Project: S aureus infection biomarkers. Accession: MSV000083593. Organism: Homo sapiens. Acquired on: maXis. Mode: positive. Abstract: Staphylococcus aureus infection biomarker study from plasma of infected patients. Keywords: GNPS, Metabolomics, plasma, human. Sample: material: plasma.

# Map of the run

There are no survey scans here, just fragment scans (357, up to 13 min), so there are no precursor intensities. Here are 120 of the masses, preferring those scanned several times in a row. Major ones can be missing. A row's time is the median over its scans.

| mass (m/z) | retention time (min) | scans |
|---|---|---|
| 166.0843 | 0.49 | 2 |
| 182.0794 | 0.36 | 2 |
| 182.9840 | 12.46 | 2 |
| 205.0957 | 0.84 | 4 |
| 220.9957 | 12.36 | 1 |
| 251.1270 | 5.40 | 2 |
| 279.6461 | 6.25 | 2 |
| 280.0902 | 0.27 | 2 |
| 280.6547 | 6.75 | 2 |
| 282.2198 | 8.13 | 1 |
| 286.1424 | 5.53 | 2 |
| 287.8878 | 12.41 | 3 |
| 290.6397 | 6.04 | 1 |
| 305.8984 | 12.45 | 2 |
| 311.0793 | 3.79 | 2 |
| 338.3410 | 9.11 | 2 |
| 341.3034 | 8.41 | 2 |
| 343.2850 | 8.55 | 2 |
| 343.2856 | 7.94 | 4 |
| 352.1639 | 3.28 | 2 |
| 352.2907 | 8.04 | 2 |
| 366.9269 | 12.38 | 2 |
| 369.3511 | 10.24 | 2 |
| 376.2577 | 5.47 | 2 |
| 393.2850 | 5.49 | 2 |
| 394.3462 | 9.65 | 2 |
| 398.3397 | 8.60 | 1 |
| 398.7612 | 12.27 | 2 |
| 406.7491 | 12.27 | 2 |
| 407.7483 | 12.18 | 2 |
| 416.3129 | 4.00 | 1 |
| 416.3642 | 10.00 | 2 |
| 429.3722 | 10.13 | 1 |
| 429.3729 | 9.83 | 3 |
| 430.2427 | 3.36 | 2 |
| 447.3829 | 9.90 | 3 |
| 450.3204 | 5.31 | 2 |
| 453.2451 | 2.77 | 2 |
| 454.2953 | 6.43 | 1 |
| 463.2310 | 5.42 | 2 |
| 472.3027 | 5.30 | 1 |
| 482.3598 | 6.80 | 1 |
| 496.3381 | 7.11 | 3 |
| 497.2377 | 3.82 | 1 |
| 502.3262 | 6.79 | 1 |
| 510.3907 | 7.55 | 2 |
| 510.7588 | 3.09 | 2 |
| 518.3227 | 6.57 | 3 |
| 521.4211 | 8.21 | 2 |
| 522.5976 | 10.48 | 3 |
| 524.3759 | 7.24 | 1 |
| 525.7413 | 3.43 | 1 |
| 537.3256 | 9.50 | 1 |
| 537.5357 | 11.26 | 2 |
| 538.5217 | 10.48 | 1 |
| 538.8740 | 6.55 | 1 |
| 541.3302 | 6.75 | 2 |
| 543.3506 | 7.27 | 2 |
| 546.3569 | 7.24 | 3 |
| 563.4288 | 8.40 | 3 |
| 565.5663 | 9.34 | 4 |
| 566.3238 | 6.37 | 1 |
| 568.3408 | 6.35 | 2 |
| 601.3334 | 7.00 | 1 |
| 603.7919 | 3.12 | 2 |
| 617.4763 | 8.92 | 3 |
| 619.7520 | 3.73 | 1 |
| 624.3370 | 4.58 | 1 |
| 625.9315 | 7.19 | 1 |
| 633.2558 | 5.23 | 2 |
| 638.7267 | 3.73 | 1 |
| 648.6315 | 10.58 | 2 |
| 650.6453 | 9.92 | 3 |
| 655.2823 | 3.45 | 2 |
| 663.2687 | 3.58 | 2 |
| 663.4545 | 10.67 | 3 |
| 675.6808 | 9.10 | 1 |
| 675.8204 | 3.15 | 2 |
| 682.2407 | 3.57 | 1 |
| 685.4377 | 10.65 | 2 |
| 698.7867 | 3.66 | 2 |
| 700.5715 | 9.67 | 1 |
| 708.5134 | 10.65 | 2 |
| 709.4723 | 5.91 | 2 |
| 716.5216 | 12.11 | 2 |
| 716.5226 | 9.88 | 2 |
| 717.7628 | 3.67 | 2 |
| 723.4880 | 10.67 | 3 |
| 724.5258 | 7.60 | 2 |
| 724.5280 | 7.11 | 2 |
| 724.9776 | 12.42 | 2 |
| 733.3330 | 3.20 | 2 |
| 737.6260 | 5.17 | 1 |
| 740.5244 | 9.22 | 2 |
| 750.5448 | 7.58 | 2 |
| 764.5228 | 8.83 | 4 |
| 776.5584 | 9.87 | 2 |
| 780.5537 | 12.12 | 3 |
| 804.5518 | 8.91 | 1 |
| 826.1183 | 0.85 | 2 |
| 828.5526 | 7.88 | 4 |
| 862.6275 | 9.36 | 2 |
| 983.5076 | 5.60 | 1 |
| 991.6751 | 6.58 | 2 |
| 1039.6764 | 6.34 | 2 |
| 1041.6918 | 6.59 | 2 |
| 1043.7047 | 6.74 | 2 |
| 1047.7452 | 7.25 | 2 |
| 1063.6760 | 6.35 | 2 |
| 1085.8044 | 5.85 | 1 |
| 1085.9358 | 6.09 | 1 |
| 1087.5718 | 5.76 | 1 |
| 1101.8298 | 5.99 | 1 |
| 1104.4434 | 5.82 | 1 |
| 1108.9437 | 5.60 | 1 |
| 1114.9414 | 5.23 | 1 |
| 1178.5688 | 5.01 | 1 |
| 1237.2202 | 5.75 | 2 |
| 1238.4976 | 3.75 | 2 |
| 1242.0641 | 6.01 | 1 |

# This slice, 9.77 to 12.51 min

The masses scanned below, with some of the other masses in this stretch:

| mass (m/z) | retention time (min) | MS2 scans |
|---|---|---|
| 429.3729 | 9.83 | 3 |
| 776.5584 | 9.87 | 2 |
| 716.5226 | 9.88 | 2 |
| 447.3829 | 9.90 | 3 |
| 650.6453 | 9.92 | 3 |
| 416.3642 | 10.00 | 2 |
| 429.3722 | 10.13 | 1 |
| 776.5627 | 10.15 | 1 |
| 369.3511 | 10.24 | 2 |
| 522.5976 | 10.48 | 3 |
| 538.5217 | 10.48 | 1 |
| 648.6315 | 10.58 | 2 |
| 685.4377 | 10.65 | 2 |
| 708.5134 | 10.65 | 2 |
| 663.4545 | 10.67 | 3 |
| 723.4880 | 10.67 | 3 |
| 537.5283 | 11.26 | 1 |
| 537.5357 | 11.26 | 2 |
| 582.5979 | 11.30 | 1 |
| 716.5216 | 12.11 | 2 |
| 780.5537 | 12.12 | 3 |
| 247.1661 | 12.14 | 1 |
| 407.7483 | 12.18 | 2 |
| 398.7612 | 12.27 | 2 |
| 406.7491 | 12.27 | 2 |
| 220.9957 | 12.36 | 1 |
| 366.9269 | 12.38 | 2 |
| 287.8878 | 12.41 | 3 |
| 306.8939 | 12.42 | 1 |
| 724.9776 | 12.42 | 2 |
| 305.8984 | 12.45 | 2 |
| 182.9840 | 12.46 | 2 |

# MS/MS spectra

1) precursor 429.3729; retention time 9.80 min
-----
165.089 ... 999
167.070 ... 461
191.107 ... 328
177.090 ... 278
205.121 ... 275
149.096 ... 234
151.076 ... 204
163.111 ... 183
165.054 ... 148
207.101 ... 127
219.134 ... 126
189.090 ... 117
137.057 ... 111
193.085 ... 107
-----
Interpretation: Best ion formula, uncertain: C29H49O2+. Estimated probability 0.58.
Peaks:
  m/z 137.057 C8H9O2+
  m/z 149.096 C10H13O+
  m/z 151.076 C9H11O2+
  m/z 163.111 C11H15O+
  m/z 165.089 C10H13O2+
  m/z 177.090 C11H13O2+
  m/z 189.090 C12H13O2+
  m/z 191.107 C12H15O2+
  m/z 205.121 C13H17O2+
  m/z 219.134 C14H19O2+

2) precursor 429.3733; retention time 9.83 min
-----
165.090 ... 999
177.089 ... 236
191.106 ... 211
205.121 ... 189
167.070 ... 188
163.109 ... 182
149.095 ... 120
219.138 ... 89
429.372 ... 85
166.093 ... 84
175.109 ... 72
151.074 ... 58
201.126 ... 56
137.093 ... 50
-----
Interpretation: Best ion formula, uncertain: C29H49O2+. Estimated probability 0.58.
Peaks:
  m/z 137.093 C9H13O+
  m/z 149.095 C10H13O+
  m/z 151.074 C9H11O2+
  m/z 163.109 C11H15O+
  m/z 165.090 C10H13O2+
  m/z 175.109 C12H15O+
  m/z 177.089 C11H13O2+
  m/z 191.106 C12H15O2+
  m/z 201.126 C14H17O+
  m/z 205.121 C13H17O2+
  m/z 219.138 C14H19O2+
  m/z 429.372 precursor

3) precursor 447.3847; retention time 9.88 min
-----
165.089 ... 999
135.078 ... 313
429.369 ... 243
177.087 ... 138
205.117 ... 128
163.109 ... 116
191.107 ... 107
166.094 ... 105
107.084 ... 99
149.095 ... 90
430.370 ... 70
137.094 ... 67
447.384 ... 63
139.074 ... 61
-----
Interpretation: Ion C29H51O3+, likely [M+H]+ of C29H50O3; structure open. Estimated probability 0.76.
Peaks:
  m/z 107.084 C8H11+
  m/z 135.078 C9H11O+
  m/z 137.094 C9H13O+
  m/z 139.074 C8H11O2+
  m/z 149.095 C10H13O+
  m/z 163.109 C11H15O+
  m/z 165.089 C10H13O2+
  m/z 191.107 C12H15O2+
  m/z 429.369 C29H49O2+ loss of H2O
  m/z 447.384 precursor

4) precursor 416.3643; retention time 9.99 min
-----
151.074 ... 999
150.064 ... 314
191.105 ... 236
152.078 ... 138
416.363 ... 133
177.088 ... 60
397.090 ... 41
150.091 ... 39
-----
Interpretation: Formula candidates: C26H46N3O+, score 0.27. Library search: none.

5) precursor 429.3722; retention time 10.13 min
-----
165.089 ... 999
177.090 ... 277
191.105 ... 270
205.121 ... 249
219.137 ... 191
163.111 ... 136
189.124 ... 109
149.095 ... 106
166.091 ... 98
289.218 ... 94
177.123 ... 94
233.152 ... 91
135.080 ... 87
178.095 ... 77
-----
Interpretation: Ion C29H49O2+, likely [M+H]+ of C29H48O2; structure open. Estimated probability 0.71.
Peaks:
  m/z 135.080 C9H11O+
  m/z 149.095 C10H13O+
  m/z 163.111 C11H15O+
  m/z 165.089 C10H13O2+
  m/z 177.090 C11H13O2+
  m/z 189.124 C13H17O+
  m/z 191.105 C12H15O2+
  m/z 205.121 C13H17O2+
  m/z 219.137 C14H19O2+
  m/z 233.152 C15H21O2+

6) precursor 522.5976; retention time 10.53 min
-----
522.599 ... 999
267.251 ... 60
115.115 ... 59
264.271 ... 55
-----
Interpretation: Best ion formula, uncertain: C36H76N+.

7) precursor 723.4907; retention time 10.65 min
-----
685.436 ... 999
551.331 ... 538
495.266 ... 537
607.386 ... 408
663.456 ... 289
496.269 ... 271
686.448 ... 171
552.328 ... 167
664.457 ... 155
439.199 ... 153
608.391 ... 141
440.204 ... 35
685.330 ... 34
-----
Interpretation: Best ion formula, uncertain: C39H73NaO8P+. This ion alone may not settle the call. Much of the strong signal is not assigned to this ion.

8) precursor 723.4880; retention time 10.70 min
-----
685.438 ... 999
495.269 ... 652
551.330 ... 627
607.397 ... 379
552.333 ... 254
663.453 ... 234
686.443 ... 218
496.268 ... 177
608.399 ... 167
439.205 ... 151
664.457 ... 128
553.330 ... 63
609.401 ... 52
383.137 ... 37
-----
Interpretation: Best ion formula, uncertain: C39H73NaO8P+. This ion alone may not settle the call. Much of the strong signal is not assigned to this ion.

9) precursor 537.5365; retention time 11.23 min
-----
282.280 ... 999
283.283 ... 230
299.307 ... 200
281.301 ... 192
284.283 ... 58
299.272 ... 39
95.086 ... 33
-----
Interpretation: Tentatively N-[2-(hexadecanoylamino)ethyl]hexadecanamide, CCCCCCCCCCCCCCCC(=O)NCCNC(=O)CCCCCCCCCCCCCCC or a related isomer (C34H68N2O2, [M+H]+). Estimated probability 0.52.
Chance of each structure for C34H68N2O2 [M+H]+:
  N-[2-(hexadecanoylamino)ethyl]hexadecanamide, CCCCCCCCCCCCCCCC(=O)NCCNC(=O)CCCCCCCCCCCCCCC 40%
  not listed 60%
Peaks:
  m/z 282.280 C18H36NO+
  m/z 299.307 C18H39N2O+

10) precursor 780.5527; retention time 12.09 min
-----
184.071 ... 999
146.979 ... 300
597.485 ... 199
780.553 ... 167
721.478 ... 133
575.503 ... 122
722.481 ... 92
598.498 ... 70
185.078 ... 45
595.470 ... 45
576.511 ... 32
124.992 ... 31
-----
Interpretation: Best ion formula, uncertain: C42H80NNaO8P+. Estimated probability 0.62. Likely class: Glycerophospholipids.
Peaks:
  m/z 146.979 C2H5NaO4P+
  m/z 721.478 C39H71NaO8P+ loss of C3H9N
  m/z 780.553 precursor

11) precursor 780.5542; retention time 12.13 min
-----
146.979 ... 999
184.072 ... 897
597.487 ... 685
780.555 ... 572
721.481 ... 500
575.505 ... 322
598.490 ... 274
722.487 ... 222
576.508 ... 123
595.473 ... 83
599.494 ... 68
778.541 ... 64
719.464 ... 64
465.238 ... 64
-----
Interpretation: Best ion formula, uncertain: C44H79NO8P+. Estimated probability 0.58. Likely class: Glycerophospholipids.
Peaks:
  m/z 465.238 C25H38O6P+
  m/z 595.473 C39H63O4+
  m/z 721.481 C41H70O8P+ loss of C3H9N
  m/z 780.555 precursor

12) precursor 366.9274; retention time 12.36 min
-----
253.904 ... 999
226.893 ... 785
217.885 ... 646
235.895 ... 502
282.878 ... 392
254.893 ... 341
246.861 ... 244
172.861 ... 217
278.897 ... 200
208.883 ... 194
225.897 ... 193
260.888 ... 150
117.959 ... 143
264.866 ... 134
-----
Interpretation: Reads as inorganic or metal-containing ion. Estimated probability 0.80.

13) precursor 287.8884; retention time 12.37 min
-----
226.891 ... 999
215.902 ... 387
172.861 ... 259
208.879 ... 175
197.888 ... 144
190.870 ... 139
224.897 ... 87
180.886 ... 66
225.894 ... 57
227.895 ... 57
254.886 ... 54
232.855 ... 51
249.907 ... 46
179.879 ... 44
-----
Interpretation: Reads as inorganic or metal-containing ion. Estimated probability 0.80.

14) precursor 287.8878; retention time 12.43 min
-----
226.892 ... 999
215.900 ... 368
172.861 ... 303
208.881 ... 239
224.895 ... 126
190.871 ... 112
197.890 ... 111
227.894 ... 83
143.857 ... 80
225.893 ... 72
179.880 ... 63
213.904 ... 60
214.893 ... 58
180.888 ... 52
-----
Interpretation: Reads as inorganic or metal-containing ion. Estimated probability 0.80.

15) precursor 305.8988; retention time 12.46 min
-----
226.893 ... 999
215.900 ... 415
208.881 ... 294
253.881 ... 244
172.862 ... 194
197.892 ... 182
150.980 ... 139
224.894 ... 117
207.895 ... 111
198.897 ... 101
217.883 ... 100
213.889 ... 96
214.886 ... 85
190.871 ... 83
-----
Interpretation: Reads as inorganic or metal-containing ion. A better scan would help confirm this. Estimated probability 0.78.

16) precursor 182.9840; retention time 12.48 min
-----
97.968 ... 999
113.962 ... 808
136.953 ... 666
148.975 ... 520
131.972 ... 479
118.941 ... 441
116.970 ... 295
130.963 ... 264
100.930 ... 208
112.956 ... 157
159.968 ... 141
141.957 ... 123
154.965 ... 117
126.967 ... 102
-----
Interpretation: Reads as inorganic or metal-containing ion. Estimated probability 0.80.

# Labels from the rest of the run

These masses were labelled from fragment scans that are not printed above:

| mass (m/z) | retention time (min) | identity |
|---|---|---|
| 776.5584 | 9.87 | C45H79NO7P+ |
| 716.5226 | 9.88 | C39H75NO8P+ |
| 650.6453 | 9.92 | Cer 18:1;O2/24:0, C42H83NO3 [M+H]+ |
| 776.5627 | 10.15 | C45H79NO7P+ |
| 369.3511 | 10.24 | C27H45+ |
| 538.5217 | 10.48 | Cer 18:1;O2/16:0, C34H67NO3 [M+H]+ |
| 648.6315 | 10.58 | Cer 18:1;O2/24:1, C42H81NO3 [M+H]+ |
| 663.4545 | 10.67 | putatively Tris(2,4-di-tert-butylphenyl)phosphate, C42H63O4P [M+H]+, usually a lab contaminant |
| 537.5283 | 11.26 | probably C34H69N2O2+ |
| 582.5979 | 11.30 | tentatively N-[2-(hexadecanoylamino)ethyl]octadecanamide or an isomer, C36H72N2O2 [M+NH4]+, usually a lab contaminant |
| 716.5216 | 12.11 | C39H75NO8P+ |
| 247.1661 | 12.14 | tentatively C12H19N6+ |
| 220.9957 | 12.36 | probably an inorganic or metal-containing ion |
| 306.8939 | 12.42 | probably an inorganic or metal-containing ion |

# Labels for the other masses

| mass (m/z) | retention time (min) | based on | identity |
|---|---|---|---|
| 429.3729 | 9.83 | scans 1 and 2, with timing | probably [M+H-H2O]+ of the molecule that gives 447.3829 (C29H50O3) |
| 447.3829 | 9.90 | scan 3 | probably C29H50O3 [M+H]+ |
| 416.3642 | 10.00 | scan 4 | unlabelled |
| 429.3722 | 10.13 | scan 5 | probably C29H48O2 [M+H]+ |
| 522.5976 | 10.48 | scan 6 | tentatively C36H76N+ |
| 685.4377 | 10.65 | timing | probably [M+Na]+ of the molecule that gives 663.4545 (putatively Tris(2,4-di-tert-butylphenyl)phosphate), usually a lab contaminant |
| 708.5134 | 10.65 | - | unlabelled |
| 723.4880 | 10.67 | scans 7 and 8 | tentatively C39H73NaO8P+ (the spectrum may be mixed) |
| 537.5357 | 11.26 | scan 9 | tentatively N-[2-(hexadecanoylamino)ethyl]hexadecanamide or an isomer, C34H68N2O2 [M+H]+, usually a lab contaminant |
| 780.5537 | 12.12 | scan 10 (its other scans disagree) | tentatively C42H80NNaO8P+ |
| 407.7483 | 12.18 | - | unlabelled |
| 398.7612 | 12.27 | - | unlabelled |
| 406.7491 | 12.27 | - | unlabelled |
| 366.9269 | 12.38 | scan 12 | probably an inorganic or metal-containing ion |
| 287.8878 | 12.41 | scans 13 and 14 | probably an inorganic or metal-containing ion |
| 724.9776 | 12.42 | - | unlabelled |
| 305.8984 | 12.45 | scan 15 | probably an inorganic or metal-containing ion |
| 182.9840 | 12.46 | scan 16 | probably an inorganic or metal-containing ion |

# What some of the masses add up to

- At 9.90 min, 2 masses probably come from one molecule, C29H50O3: 447.3829 [M+H]+ and 429.3729 [M+H-H2O]+.
- At 10.67 min, 2 masses probably come from one molecule, putatively Tris(2,4-di-tert-butylphenyl)phosphate (C42H63O4P), usually a lab contaminant: 663.4545 [M+H]+ and 685.4377 [M+Na]+.